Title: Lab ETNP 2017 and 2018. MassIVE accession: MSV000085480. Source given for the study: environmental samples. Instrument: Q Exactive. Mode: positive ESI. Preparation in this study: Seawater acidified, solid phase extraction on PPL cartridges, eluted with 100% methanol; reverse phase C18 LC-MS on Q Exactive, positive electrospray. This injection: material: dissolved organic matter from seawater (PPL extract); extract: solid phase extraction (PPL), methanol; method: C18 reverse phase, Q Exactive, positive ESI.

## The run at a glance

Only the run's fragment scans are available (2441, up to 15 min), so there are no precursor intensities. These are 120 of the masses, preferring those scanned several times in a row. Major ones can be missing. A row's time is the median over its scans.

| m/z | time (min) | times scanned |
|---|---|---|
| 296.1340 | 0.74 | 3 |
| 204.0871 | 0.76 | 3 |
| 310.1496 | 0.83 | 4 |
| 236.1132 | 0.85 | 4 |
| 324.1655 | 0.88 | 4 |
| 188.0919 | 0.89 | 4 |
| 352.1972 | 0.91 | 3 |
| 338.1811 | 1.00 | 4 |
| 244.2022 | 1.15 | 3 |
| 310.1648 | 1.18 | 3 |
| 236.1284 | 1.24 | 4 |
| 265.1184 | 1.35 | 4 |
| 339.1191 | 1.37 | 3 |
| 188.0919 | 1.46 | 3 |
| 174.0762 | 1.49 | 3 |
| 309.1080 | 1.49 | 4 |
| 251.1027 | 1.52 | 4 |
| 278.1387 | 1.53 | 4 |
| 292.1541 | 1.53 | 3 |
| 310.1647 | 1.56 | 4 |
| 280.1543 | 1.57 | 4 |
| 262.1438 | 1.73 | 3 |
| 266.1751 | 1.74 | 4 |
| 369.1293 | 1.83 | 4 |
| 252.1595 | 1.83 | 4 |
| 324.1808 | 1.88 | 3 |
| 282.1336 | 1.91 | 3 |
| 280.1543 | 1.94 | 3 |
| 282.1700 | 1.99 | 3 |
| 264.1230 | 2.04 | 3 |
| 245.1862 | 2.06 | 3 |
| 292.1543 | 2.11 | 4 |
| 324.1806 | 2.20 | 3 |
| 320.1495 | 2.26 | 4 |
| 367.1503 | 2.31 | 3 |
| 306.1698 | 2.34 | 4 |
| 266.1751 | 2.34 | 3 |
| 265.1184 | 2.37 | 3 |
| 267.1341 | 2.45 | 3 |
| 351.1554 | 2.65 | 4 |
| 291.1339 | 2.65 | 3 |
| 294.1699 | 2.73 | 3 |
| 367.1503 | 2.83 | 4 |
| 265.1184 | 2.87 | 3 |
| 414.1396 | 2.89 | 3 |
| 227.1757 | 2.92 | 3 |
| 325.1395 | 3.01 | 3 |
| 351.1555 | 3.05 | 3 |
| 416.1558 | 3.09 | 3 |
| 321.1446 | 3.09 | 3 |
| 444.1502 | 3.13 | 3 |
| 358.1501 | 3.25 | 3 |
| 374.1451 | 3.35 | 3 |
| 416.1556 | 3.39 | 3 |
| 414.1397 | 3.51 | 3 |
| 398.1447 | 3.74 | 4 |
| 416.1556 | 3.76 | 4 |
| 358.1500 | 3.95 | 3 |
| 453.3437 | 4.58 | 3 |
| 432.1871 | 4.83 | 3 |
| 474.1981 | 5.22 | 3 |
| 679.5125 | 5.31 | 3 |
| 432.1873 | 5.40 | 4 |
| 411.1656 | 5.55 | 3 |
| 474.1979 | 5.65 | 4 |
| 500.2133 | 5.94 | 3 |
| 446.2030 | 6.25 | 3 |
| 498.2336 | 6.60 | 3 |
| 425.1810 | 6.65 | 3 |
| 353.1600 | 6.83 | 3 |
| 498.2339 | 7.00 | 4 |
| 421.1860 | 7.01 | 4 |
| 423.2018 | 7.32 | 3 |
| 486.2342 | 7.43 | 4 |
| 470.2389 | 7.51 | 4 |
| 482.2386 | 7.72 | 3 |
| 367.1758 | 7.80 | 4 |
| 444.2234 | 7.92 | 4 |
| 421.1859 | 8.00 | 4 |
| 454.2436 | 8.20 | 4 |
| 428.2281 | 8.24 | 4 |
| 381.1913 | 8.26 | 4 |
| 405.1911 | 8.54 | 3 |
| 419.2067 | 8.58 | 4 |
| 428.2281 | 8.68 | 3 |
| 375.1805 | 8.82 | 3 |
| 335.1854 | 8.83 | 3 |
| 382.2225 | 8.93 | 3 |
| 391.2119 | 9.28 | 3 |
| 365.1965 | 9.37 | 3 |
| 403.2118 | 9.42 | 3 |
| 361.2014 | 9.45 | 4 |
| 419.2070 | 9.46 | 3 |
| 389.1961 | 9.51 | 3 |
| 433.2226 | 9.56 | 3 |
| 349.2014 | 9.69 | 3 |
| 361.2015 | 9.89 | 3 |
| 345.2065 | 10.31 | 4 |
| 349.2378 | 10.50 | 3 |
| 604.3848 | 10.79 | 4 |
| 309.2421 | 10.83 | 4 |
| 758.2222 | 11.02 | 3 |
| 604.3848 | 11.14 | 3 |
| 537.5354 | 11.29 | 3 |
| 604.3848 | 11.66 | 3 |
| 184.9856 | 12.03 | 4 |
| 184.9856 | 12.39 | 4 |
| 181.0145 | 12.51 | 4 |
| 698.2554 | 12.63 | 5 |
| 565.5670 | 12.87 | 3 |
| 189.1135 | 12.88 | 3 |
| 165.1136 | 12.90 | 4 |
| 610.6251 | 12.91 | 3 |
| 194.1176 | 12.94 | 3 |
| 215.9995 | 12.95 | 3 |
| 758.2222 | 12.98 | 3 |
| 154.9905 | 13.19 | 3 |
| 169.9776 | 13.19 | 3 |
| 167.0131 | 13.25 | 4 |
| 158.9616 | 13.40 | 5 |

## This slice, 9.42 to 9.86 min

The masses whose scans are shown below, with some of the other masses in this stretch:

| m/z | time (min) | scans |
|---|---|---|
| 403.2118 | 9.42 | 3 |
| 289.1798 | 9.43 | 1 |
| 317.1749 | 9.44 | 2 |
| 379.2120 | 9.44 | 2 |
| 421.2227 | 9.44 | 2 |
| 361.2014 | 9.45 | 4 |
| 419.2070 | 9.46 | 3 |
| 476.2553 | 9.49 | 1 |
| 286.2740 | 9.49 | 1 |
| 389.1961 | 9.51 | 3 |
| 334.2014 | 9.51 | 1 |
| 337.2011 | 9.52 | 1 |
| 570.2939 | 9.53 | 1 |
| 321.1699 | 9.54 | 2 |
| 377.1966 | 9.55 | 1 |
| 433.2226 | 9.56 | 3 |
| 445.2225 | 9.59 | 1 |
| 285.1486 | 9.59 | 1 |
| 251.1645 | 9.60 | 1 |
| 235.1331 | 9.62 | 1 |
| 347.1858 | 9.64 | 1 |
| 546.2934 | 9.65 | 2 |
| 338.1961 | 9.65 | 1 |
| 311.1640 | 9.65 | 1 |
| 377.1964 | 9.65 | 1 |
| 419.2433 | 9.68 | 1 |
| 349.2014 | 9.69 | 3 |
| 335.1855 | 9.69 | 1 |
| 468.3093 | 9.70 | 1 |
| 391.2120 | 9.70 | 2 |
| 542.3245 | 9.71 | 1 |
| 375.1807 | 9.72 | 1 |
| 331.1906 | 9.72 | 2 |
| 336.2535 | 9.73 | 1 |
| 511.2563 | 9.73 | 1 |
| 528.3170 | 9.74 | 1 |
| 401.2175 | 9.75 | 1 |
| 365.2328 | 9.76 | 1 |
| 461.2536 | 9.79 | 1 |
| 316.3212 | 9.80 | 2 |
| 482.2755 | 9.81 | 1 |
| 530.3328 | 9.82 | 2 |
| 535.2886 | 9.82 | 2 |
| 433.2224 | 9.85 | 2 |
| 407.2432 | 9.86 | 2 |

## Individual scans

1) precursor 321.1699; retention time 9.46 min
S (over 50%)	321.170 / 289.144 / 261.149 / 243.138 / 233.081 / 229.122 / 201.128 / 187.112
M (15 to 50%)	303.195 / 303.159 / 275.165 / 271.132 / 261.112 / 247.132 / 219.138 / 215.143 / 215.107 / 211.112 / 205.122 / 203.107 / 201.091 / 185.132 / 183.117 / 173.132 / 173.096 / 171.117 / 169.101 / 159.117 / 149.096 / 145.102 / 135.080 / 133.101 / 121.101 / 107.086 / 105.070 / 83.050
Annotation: Composition C18H25O5+; not identified further.
Peak assignments: 83.050: C5H7O+; 105.070: C8H9+; 107.086: C8H11+; 121.101: C9H13+; 133.101: C10H13+; 135.080: C9H11O+; 145.102: C11H13+; 149.096: C10H13O+; 159.117: C12H15+; 169.101: C13H13+; 171.117: C13H15+; 173.096: C12H13O+; 173.132: C13H17+; 183.117: C14H15+; 185.132: C14H17+; 187.112: C13H15O+; 201.091: C13H13O2+; 201.128: C14H17O+; 203.107: C13H15O2+; 205.122: C13H17O2+; 211.112: C15H15O+; 215.107: C14H15O2+; 215.143: C15H19O+; 219.138: C14H19O2+; 229.122: C15H17O2+ (C3H8O3 lost); 233.081: C13H13O4+ (C5H12O lost); 243.138: C16H19O2+ (C2H6O3 lost); 261.112: C15H17O4+ (C3H8O lost); 261.149: C16H21O3+ (C2H4O2 lost); 271.132: C17H19O3+; 275.165: C17H23O3+ (CH2O2 lost); 289.144: C17H21O4+ (CH4O lost); 303.159: C18H23O4+ (H2O lost); 321.170: C18H25O5+ (precursor)

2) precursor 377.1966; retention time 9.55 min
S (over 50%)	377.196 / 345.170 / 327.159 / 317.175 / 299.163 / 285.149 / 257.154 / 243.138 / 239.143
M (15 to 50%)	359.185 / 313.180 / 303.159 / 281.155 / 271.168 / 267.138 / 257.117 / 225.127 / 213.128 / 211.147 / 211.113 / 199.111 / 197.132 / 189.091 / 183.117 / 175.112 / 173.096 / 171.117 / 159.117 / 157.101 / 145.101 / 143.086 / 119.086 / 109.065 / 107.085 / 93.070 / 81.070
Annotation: Ion C21H29O6+, likely [M+H]+ of C21H28O6; structure open. Class: Prenol lipids.
Peak assignments: 81.070: C6H9+; 93.070: C7H9+; 107.085: C8H11+; 109.065: C7H9O+; 119.086: C9H11+; 143.086: C11H11+; 145.101: C11H13+; 157.101: C12H13+; 159.117: C12H15+; 171.117: C13H15+; 173.096: C12H13O+; 175.112: C12H15O+; 183.117: C14H15+; 189.091: C12H13O2+; 197.132: C15H17+; 199.111: C14H15O+; 211.113: C15H15O+; 213.128: C15H17O+; 225.127: C16H17O+; 239.143: C17H19O+; 243.138: C16H19O2+; 257.117: C16H17O3+; 257.154: C17H21O2+; 267.138: C18H19O2+; 281.155: C19H21O2+; 285.149: C18H21O3+ (C3H8O3 lost); 299.163: C19H23O3+ (C2H6O3 lost); 303.159: C18H23O4+ (C3H6O2 lost); 313.180: C20H25O3+ (CH2O2 + H2O lost); 317.175: C19H25O4+ (C2H4O2 lost); 327.159: C20H23O4+; 345.170: C20H25O5+ (CH4O lost); 359.185: C21H27O5+ (H2O lost); 377.196: C21H29O6+ (precursor)

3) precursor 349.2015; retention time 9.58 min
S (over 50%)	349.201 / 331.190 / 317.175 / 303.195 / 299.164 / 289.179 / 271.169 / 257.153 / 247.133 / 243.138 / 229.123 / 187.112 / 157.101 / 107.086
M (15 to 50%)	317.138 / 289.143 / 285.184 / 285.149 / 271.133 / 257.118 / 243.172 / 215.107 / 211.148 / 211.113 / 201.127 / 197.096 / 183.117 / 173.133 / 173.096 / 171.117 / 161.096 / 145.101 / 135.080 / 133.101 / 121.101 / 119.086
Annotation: Composition C20H29O5+; not identified further.
Peak assignments: 107.086: C8H11+; 119.086: C9H11+; 121.101: C9H13+; 133.101: C10H13+; 135.080: C9H11O+; 145.101: C11H13+; 157.101: C12H13+; 161.096: C11H13O+; 171.117: C13H15+; 173.096: C12H13O+; 173.133: C13H17+; 183.117: C14H15+; 187.112: C13H15O+; 201.127: C14H17O+; 211.148: C16H19+; 215.107: C14H15O2+; 229.123: C15H17O2+; 243.138: C16H19O2+; 247.133: C15H19O3+; 257.153: C17H21O2+ (C3H8O3 lost); 271.133: C17H19O3+; 271.169: C18H23O2+ (C2H6O3 lost); 285.149: C18H21O3+; 285.184: C19H25O2+ (CH2O2 + H2O lost); 289.143: C17H21O4+ (C3H8O lost); 289.179: C18H25O3+ (C2H4O2 lost); 299.164: C19H23O3+; 303.195: C19H27O3+ (CH2O2 lost); 317.175: C19H25O4+ (CH4O lost); 331.190: C20H27O4+ (H2O lost); 349.201: C20H29O5+ (precursor)

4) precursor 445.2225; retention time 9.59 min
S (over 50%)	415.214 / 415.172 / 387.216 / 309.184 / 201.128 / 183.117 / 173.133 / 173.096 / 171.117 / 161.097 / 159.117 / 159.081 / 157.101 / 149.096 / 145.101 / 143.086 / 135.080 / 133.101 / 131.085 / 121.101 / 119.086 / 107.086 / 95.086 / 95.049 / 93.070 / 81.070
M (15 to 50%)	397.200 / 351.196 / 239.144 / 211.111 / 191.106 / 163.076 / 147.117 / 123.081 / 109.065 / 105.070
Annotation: Best ion formula, uncertain: C25H33O7+.
Peak assignments: 81.070: C6H9+; 93.070: C7H9+; 95.049: C6H7O+; 95.086: C7H11+; 105.070: C8H9+; 107.086: C8H11+; 109.065: C7H9O+; 119.086: C9H11+; 121.101: C9H13+; 123.081: C8H11O+; 131.085: C10H11+; 133.101: C10H13+; 135.080: C9H11O+; 143.086: C11H11+; 145.101: C11H13+; 147.117: C11H15+; 149.096: C10H13O+; 157.101: C12H13+; 159.081: C11H11O+; 159.117: C12H15+; 161.097: C11H13O+; 163.076: C10H11O2+; 171.117: C13H15+; 173.096: C12H13O+; 173.133: C13H17+; 183.117: C14H15+; 191.106: C12H15O2+; 201.128: C14H17O+; 211.111: C15H15O+; 239.144: C17H19O+; 309.184: C21H25O2+; 351.196: C23H27O3+ (C2H6O4 lost); 387.216: C23H31O5+ (C2H2O2 lost); 397.200: C24H29O5+ (CH4O2 lost)

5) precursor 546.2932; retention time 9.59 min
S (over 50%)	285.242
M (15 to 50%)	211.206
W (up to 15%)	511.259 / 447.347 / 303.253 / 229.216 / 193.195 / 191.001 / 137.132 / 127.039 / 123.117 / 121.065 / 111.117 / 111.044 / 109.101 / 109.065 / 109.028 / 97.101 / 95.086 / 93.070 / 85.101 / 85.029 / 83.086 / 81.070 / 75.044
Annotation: Tentatively the lipid SQMG 14:0 (C23H44O11S, [M+NH4]+).
Peak assignments: 81.070: C6H9+; 85.101: C6H13+; 95.086: C7H11+; 97.101: C7H13+; 109.101: C8H13+; 111.117: C8H15+; 123.117: C9H15+; 211.206: C14H27O+; 229.216: C14H29O2+; 285.242: C17H33O3+; 303.253: C17H35O4+; 511.259: C23H43O10S+ (H2O + NH3 lost)

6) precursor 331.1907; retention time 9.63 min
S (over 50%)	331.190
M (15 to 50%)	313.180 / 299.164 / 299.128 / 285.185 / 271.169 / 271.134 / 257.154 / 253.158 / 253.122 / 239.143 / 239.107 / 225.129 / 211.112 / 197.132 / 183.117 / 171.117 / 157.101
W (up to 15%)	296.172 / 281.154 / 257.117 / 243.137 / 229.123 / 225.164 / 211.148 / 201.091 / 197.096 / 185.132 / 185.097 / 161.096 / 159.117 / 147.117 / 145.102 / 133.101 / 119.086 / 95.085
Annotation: Composition C20H27O4+; not identified further.
Peak assignments: 95.085: C7H11+; 119.086: C9H11+; 133.101: C10H13+; 145.102: C11H13+; 147.117: C11H15+; 157.101: C12H13+; 159.117: C12H15+; 161.096: C11H13O+; 171.117: C13H15+; 183.117: C14H15+; 185.097: C13H13O+; 185.132: C14H17+; 197.096: C14H13O+; 197.132: C15H17+; 201.091: C13H13O2+; 211.112: C15H15O+; 211.148: C16H19+; 225.129: C16H17O+; 225.164: C17H21+; 229.123: C15H17O2+; 239.143: C17H19O+ (C3H8O3 lost); 243.137: C16H19O2+ (C4H8O2 lost); 253.122: C17H17O2+; 253.158: C18H21O+ (C2H6O3 lost); 257.117: C16H17O3+ (C4H10O lost); 257.154: C17H21O2+ (C3H6O2 lost); 271.134: C17H19O3+ (C3H8O lost); 271.169: C18H23O2+ (C2H4O2 lost); 281.154: C19H21O2+; 285.185: C19H25O2+ (CH2O2 lost); 299.164: C19H23O3+ (CH4O lost); 313.180: C20H25O3+ (H2O lost); 331.190: C20H27O4+ (precursor)

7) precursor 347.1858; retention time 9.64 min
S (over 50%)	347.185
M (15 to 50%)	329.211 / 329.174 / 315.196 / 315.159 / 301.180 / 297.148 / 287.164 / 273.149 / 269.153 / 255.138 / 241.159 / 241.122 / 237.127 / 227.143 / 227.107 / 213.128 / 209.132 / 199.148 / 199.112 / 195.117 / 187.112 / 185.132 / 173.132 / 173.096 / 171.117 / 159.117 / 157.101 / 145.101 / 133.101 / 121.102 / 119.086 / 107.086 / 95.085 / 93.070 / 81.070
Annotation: Composition C20H27O5+; not identified further.
Peak assignments: 81.070: C6H9+; 93.070: C7H9+; 95.085: C7H11+; 107.086: C8H11+; 119.086: C9H11+; 121.102: C9H13+; 133.101: C10H13+; 145.101: C11H13+; 157.101: C12H13+; 159.117: C12H15+; 171.117: C13H15+; 173.096: C12H13O+; 173.132: C13H17+; 185.132: C14H17+; 187.112: C13H15O+; 195.117: C15H15+; 199.112: C14H15O+; 199.148: C15H19+; 209.132: C16H17+; 213.128: C15H17O+; 227.107: C15H15O2+; 227.143: C16H19O+; 237.127: C17H17O+; 241.122: C16H17O2+; 241.159: C17H21O+; 255.138: C17H19O2+ (C3H8O3 lost); 269.153: C18H21O2+ (C2H6O3 lost); 273.149: C17H21O3+ (C3H6O2 lost); 287.164: C18H23O3+ (C2H4O2 lost); 297.148: C19H21O3+; 301.180: C19H25O3+ (CH2O2 lost); 315.159: C19H23O4+ (CH4O lost); 329.174: C20H25O4+ (H2O lost); 347.185: C20H27O5+ (precursor)

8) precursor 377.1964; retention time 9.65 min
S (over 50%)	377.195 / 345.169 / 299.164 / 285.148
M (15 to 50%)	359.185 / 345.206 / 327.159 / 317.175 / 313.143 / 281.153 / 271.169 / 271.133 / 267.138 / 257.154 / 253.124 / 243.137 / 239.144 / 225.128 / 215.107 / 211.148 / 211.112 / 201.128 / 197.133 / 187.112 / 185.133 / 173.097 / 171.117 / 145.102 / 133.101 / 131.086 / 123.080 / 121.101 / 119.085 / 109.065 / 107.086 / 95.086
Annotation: Ion C21H29O6+, likely [M+H]+ of C21H28O6; structure open. Class: Prenol lipids.
Peak assignments: 95.086: C7H11+; 107.086: C8H11+; 109.065: C7H9O+; 119.085: C9H11+; 121.101: C9H13+; 123.080: C8H11O+; 131.086: C10H11+; 133.101: C10H13+; 145.102: C11H13+; 171.117: C13H15+; 173.097: C12H13O+; 185.133: C14H17+; 187.112: C13H15O+; 197.133: C15H17+; 201.128: C14H17O+; 211.112: C15H15O+; 211.148: C16H19+; 215.107: C14H15O2+; 225.128: C16H17O+; 239.144: C17H19O+; 243.137: C16H19O2+; 257.154: C17H21O2+; 267.138: C18H19O2+; 271.133: C17H19O3+; 271.169: C18H23O2+; 281.153: C19H21O2+; 285.148: C18H21O3+ (C3H8O3 lost); 299.164: C19H23O3+ (C2H6O3 lost); 313.143: C19H21O4+; 317.175: C19H25O4+ (C2H4O2 lost); 327.159: C20H23O4+; 345.169: C20H25O5+ (CH4O lost); 359.185: C21H27O5+ (H2O lost); 377.195: C21H29O6+ (precursor)

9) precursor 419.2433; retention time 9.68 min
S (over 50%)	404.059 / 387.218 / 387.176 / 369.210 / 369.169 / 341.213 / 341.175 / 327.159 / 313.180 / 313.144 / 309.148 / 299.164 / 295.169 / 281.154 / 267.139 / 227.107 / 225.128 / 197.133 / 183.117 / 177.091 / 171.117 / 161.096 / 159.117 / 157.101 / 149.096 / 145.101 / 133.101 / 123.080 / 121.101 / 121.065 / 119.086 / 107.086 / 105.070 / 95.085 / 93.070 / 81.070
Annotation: Best ion formula, uncertain: C24H35O6+.
Peak assignments: 81.070: C6H9+; 93.070: C7H9+; 95.085: C7H11+; 105.070: C8H9+; 107.086: C8H11+; 119.086: C9H11+; 121.065: C8H9O+; 121.101: C9H13+; 123.080: C8H11O+; 133.101: C10H13+; 145.101: C11H13+; 149.096: C10H13O+; 157.101: C12H13+; 159.117: C12H15+; 161.096: C11H13O+; 171.117: C13H15+; 177.091: C11H13O2+; 183.117: C14H15+; 197.133: C15H17+; 225.128: C16H17O+; 227.107: C15H15O2+; 299.164: C19H23O3+; 313.180: C20H25O3+; 341.175: C21H25O4+; 341.213: C22H29O3+ (C2H6O3 lost); 387.218: C23H31O5+ (CH4O lost)

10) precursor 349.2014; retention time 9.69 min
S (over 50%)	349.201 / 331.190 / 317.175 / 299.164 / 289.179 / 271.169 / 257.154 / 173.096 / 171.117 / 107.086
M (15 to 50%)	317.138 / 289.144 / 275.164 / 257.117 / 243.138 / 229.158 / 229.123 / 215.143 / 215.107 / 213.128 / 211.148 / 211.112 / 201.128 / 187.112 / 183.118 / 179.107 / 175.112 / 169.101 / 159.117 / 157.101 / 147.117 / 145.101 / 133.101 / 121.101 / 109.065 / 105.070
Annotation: Composition C20H29O5+; not identified further.
Peak assignments: 105.070: C8H9+; 107.086: C8H11+; 109.065: C7H9O+; 121.101: C9H13+; 133.101: C10H13+; 145.101: C11H13+; 147.117: C11H15+; 157.101: C12H13+; 159.117: C12H15+; 169.101: C13H13+; 171.117: C13H15+; 173.096: C12H13O+; 175.112: C12H15O+; 179.107: C11H15O2+; 183.118: C14H15+; 187.112: C13H15O+; 201.128: C14H17O+; 211.148: C16H19+; 213.128: C15H17O+; 215.107: C14H15O2+; 215.143: C15H19O+; 229.123: C15H17O2+; 229.158: C16H21O+; 243.138: C16H19O2+; 257.154: C17H21O2+ (C3H8O3 lost); 271.169: C18H23O2+ (C2H6O3 lost); 275.164: C17H23O3+ (C3H6O2 lost); 289.144: C17H21O4+ (C3H8O lost); 289.179: C18H25O3+ (C2H4O2 lost); 299.164: C19H23O3+; 317.175: C19H25O4+ (CH4O lost); 331.190: C20H27O4+ (H2O lost); 349.201: C20H29O5+ (precursor)

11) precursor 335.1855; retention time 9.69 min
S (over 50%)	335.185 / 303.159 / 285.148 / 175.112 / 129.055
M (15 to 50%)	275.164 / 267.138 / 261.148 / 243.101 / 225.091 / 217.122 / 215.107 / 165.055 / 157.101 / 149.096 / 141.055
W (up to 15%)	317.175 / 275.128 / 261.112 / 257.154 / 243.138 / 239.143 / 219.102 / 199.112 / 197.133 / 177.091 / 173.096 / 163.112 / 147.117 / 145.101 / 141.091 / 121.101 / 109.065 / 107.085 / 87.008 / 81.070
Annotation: Composition C19H27O5+; not identified further.
Peak assignments: 81.070: C6H9+; 87.008: C3H3O3+; 107.085: C8H11+; 109.065: C7H9O+; 121.101: C9H13+; 129.055: C6H9O3+; 141.055: C7H9O3+; 141.091: C8H13O2+; 145.101: C11H13+; 147.117: C11H15+; 149.096: C10H13O+; 157.101: C12H13+; 163.112: C11H15O+; 165.055: C9H9O3+; 173.096: C12H13O+; 175.112: C12H15O+; 177.091: C11H13O2+; 197.133: C15H17+; 199.112: C14H15O+; 215.107: C14H15O2+; 217.122: C14H17O2+; 219.102: C13H15O3+; 239.143: C17H19O+; 243.138: C16H19O2+ (C3H8O3 lost); 257.154: C17H21O2+ (C2H6O3 lost); 261.112: C15H17O4+ (C4H10O lost); 261.148: C16H21O3+ (C3H6O2 lost); 267.138: C18H19O2+; 275.128: C16H19O4+ (C3H8O lost); 275.164: C17H23O3+ (C2H4O2 lost); 285.148: C18H21O3+; 303.159: C18H23O4+ (CH4O lost); 317.175: C19H25O4+ (H2O lost); 335.185: C19H27O5+ (precursor)

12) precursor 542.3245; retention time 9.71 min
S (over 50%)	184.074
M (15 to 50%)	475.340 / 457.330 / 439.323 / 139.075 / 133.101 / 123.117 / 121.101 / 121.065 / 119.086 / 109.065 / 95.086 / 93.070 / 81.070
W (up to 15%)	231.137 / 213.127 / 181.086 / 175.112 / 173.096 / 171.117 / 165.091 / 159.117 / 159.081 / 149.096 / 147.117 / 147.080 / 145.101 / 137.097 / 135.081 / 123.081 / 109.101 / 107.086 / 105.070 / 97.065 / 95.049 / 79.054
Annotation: Ion C28H49NO7P+, likely [M+H]+ of C28H48NO7P; structure open. Class: Glycerophospholipids. A better scan would help confirm this.
Peak assignments: 79.054: C6H7+; 81.070: C6H9+; 93.070: C7H9+; 95.049: C6H7O+; 95.086: C7H11+; 97.065: C6H9O+; 105.070: C8H9+; 107.086: C8H11+; 109.065: C7H9O+; 109.101: C8H13+; 119.086: C9H11+; 121.065: C8H9O+; 121.101: C9H13+; 123.081: C8H11O+; 123.117: C9H15+; 133.101: C10H13+; 135.081: C9H11O+; 137.097: C9H13O+; 139.075: C8H11O2+; 145.101: C11H13+; 147.080: C10H11O+; 147.117: C11H15+; 149.096: C10H13O+; 159.081: C11H11O+; 159.117: C12H15+; 165.091: C10H13O2+; 171.117: C13H15+; 173.096: C12H13O+; 175.112: C12H15O+; 181.086: C10H13O3+; 184.074: C5H15NO4P+; 213.127: C15H17O+; 231.137: C15H19O2+; 439.323: C25H46NO3P+•

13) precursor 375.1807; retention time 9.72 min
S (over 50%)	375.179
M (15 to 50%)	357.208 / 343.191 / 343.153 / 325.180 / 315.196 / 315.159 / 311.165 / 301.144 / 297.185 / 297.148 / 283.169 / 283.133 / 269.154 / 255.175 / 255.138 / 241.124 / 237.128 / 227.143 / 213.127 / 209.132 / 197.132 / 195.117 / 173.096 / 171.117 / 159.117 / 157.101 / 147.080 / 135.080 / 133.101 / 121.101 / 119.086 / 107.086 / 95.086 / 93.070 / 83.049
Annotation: Composition C21H27O6+; not identified further.
Peak assignments: 83.049: C5H7O+; 93.070: C7H9+; 95.086: C7H11+; 107.086: C8H11+; 119.086: C9H11+; 121.101: C9H13+; 133.101: C10H13+; 135.080: C9H11O+; 147.080: C10H11O+; 157.101: C12H13+; 159.117: C12H15+; 171.117: C13H15+; 173.096: C12H13O+; 195.117: C15H15+; 197.132: C15H17+; 209.132: C16H17+; 213.127: C15H17O+; 227.143: C16H19O+; 237.128: C17H17O+; 255.138: C17H19O2+; 255.175: C18H23O+; 269.154: C18H21O2+; 283.133: C18H19O3+ (C3H8O3 lost); 283.169: C19H23O2+ (C2H4O4 lost); 297.148: C19H21O3+ (C2H6O3 lost); 297.185: C20H25O2+ (CH2O4 lost); 301.144: C18H21O4+ (C3H6O2 lost); 311.165: C20H23O3+ (CH2O2 + H2O lost); 315.159: C19H23O4+ (C2H4O2 lost); 343.153: C20H23O5+ (CH4O lost); 375.179: C21H27O6+ (precursor)

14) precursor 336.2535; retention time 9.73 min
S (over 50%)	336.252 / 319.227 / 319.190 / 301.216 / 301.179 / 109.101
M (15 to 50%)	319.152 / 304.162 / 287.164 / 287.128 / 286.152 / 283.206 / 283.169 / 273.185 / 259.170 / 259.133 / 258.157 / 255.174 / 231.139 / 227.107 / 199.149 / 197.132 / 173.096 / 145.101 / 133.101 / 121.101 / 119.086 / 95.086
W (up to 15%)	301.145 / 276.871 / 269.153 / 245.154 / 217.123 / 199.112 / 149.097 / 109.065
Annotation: Composition C20H34NO3+; not identified further. A better scan would help confirm this.

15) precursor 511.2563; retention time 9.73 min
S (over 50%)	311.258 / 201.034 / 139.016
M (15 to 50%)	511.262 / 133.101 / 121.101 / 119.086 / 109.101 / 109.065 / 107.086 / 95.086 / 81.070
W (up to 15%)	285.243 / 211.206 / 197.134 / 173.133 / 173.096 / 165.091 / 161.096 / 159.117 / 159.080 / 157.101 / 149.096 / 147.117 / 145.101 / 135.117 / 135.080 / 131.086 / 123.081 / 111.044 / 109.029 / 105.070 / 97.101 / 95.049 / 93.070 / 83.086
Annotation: Best ion formula, uncertain: C23H43O10S+. A better scan would help confirm this.
Peak assignments: 81.070: C6H9+; 83.086: C6H11+; 93.070: C7H9+; 95.049: C6H7O+; 95.086: C7H11+; 97.101: C7H13+; 105.070: C8H9+; 107.086: C8H11+; 109.029: C6H5O2+; 109.065: C7H9O+; 109.101: C8H13+; 111.044: C6H7O2+; 119.086: C9H11+; 121.101: C9H13+; 123.081: C8H11O+; 131.086: C10H11+; 133.101: C10H13+; 135.080: C9H11O+; 135.117: C10H15+; 145.101: C11H13+; 147.117: C11H15+; 149.096: C10H13O+; 157.101: C12H13+; 159.080: C11H11O+; 159.117: C12H15+; 161.096: C11H13O+; 165.091: C10H13O2+; 173.096: C12H13O+; 173.133: C13H17+; 211.206: C14H27O+; 285.243: C17H33O3+; 311.258: C19H35O3+; 511.262: C23H43O10S+ (precursor)

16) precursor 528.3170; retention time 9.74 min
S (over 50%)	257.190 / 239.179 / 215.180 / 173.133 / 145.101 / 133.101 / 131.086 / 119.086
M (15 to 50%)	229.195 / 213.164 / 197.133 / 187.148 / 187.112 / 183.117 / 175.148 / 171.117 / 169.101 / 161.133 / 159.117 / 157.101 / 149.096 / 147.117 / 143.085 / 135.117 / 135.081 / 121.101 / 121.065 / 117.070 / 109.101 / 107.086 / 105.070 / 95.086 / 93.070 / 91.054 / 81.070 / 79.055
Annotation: Best ion formula, uncertain: C27H46NO9+.
Peak assignments: 79.055: C6H7+; 81.070: C6H9+; 91.054: C7H7+; 93.070: C7H9+; 95.086: C7H11+; 105.070: C8H9+; 107.086: C8H11+; 109.101: C8H13+; 117.070: C9H9+; 119.086: C9H11+; 121.065: C8H9O+; 121.101: C9H13+; 131.086: C10H11+; 133.101: C10H13+; 135.081: C9H11O+; 135.117: C10H15+; 143.085: C11H11+; 145.101: C11H13+; 147.117: C11H15+; 149.096: C10H13O+; 157.101: C12H13+; 159.117: C12H15+; 161.133: C12H17+; 169.101: C13H13+; 171.117: C13H15+; 173.133: C13H17+; 175.148: C13H19+; 183.117: C14H15+; 187.112: C13H15O+; 187.148: C14H19+; 197.133: C15H17+; 213.164: C16H21+; 215.180: C16H23+; 229.195: C17H25+; 239.179: C18H23+; 257.190: C18H25O+

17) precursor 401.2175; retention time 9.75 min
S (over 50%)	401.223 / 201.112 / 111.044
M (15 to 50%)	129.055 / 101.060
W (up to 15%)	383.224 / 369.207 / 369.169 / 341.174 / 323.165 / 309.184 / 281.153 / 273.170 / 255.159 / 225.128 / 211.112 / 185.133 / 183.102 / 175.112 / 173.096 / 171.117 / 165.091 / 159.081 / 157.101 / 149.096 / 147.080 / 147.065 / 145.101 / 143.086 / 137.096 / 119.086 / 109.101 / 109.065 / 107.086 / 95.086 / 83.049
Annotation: The ion at 201.112 would be the monomer if this is a proton-bound dimer. Formula candidates: C20H33O8+, score 0.70. If right, neutral C20H32O8, [M+H]+. If C20H33O8+: fragments: 281.153 C19H21O2+, 273.170 C14H25O5+, 255.159 C14H23O4+, 201.112 C10H17O4+, 185.133 C14H17+, 183.102 C10H15O3+, 173.096 C12H13O+, 171.117 C13H15+, 165.091 C10H13O2+, 157.101 C12H13+, 149.096 C10H13O+, 147.065 C6H11O4+, 145.101 C11H13+, 137.096 C9H13O+, 129.055 C6H9O3+, 119.086 C9H11+, 111.044 C6H7O2+, 109.101 C8H13+, 109.065 C7H9O+, 107.086 C8H11+, 101.060 C5H9O2+, 95.086 C7H11+, 83.049 C5H7O+.

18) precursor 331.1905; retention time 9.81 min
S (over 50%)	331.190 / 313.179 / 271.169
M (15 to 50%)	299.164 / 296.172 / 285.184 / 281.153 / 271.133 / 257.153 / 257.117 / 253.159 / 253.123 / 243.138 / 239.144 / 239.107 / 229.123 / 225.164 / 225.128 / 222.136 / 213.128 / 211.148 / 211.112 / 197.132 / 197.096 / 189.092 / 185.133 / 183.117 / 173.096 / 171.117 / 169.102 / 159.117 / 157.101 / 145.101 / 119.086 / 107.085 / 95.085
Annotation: Composition C20H27O4+; not identified further.
Peak assignments: 95.085: C7H11+; 107.085: C8H11+; 119.086: C9H11+; 145.101: C11H13+; 157.101: C12H13+; 159.117: C12H15+; 169.102: C13H13+; 171.117: C13H15+; 173.096: C12H13O+; 183.117: C14H15+; 185.133: C14H17+; 189.092: C12H13O2+; 197.096: C14H13O+; 197.132: C15H17+; 211.112: C15H15O+; 211.148: C16H19+; 213.128: C15H17O+; 225.128: C16H17O+; 225.164: C17H21+; 229.123: C15H17O2+; 239.144: C17H19O+ (C3H8O3 lost); 243.138: C16H19O2+ (C4H8O2 lost); 253.123: C17H17O2+; 253.159: C18H21O+ (C2H6O3 lost); 257.117: C16H17O3+ (C4H10O lost); 257.153: C17H21O2+ (C3H6O2 lost); 271.133: C17H19O3+ (C3H8O lost); 271.169: C18H23O2+ (C2H4O2 lost); 281.153: C19H21O2+; 285.184: C19H25O2+ (CH2O2 lost); 299.164: C19H23O3+ (CH4O lost); 313.179: C20H25O3+ (H2O lost); 331.190: C20H27O4+ (precursor)

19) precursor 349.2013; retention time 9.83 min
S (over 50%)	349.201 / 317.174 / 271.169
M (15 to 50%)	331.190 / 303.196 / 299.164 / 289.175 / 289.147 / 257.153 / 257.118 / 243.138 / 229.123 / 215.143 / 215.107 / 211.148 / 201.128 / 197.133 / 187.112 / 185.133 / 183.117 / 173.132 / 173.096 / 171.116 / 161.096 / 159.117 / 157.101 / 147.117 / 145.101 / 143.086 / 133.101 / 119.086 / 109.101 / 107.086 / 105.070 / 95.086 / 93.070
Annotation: Composition C20H29O5+; not identified further.
Peak assignments: 93.070: C7H9+; 95.086: C7H11+; 105.070: C8H9+; 107.086: C8H11+; 109.101: C8H13+; 119.086: C9H11+; 133.101: C10H13+; 143.086: C11H11+; 145.101: C11H13+; 147.117: C11H15+; 157.101: C12H13+; 159.117: C12H15+; 161.096: C11H13O+; 171.116: C13H15+; 173.096: C12H13O+; 173.132: C13H17+; 183.117: C14H15+; 185.133: C14H17+; 187.112: C13H15O+; 197.133: C15H17+; 201.128: C14H17O+; 211.148: C16H19+; 215.107: C14H15O2+; 215.143: C15H19O+; 229.123: C15H17O2+; 243.138: C16H19O2+; 257.153: C17H21O2+ (C3H8O3 lost); 271.169: C18H23O2+ (C2H6O3 lost); 299.164: C19H23O3+; 303.196: C19H27O3+ (CH2O2 lost); 317.174: C19H25O4+ (CH4O lost); 331.190: C20H27O4+ (H2O lost); 349.201: C20H29O5+ (precursor)

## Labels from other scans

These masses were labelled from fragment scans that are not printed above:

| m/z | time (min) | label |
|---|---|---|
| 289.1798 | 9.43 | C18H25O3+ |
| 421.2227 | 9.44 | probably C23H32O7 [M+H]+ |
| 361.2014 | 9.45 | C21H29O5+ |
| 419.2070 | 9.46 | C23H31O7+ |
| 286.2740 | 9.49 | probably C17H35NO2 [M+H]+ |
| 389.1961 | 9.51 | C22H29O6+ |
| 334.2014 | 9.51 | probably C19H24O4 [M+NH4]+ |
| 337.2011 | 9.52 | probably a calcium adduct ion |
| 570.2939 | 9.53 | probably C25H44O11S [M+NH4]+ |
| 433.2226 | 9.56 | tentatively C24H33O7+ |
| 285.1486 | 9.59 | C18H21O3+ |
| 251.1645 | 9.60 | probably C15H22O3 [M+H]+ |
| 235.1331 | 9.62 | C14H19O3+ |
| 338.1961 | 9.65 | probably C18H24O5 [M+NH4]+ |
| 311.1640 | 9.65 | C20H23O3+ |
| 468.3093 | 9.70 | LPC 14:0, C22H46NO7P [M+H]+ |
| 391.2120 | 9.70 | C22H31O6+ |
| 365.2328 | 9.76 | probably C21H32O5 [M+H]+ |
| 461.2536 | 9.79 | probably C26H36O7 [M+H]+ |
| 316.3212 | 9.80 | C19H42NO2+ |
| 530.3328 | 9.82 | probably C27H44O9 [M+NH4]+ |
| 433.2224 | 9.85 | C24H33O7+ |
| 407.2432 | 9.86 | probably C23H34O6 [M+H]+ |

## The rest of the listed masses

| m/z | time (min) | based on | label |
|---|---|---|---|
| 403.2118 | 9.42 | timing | probably [M+H-H2O]+ of the molecule that gives 421.2227 (C23H32O7) |
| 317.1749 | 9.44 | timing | probably [M+H]+ of the molecule that gives 334.2014 (C19H24O4) |
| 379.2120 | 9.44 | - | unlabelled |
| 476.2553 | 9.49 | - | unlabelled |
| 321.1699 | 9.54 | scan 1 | C18H25O5+ |
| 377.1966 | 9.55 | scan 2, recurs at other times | probably C21H28O6 [M+H]+ (perhaps background, or a peak's tail) |
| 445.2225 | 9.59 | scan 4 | tentatively C25H33O7+ |
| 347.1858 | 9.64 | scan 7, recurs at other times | C20H27O5+ (perhaps background, or a peak's tail) |
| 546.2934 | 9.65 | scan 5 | tentatively SQMG 14:0, C23H44O11S [M+NH4]+ |
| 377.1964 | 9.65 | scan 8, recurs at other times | probably C21H28O6 [M+H]+ (perhaps background, or a peak's tail) |
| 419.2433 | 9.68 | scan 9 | tentatively C24H35O6+ |
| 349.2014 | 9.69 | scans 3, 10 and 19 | C20H29O5+ |
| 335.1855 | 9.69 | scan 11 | C19H27O5+ |
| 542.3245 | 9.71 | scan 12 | probably C28H48NO7P [M+H]+ |
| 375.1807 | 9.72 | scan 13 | C21H27O6+ |
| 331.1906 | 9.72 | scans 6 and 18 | C20H27O4+ |
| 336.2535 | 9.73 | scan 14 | probably C20H34NO3+ |
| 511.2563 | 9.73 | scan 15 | tentatively C23H43O10S+ |
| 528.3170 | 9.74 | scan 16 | tentatively C27H46NO9+ |
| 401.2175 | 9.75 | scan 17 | unlabelled |
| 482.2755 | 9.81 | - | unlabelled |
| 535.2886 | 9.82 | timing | probably [M+Na]+ of the molecule that gives 530.3328 (C27H44O9) |

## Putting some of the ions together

- At 9.44 min, 2 masses probably come from one molecule, C23H32O7: 421.2227 [M+H]+ and 403.2118 [M+H-H2O]+.
- At 9.51 min, 2 masses probably come from one molecule, C19H24O4: 334.2014 [M+NH4]+ and 317.1749 [M+H]+.
- At 9.82 min, 2 masses probably come from one molecule, C27H44O9: 530.3328 [M+NH4]+ and 535.2886 [M+Na]+.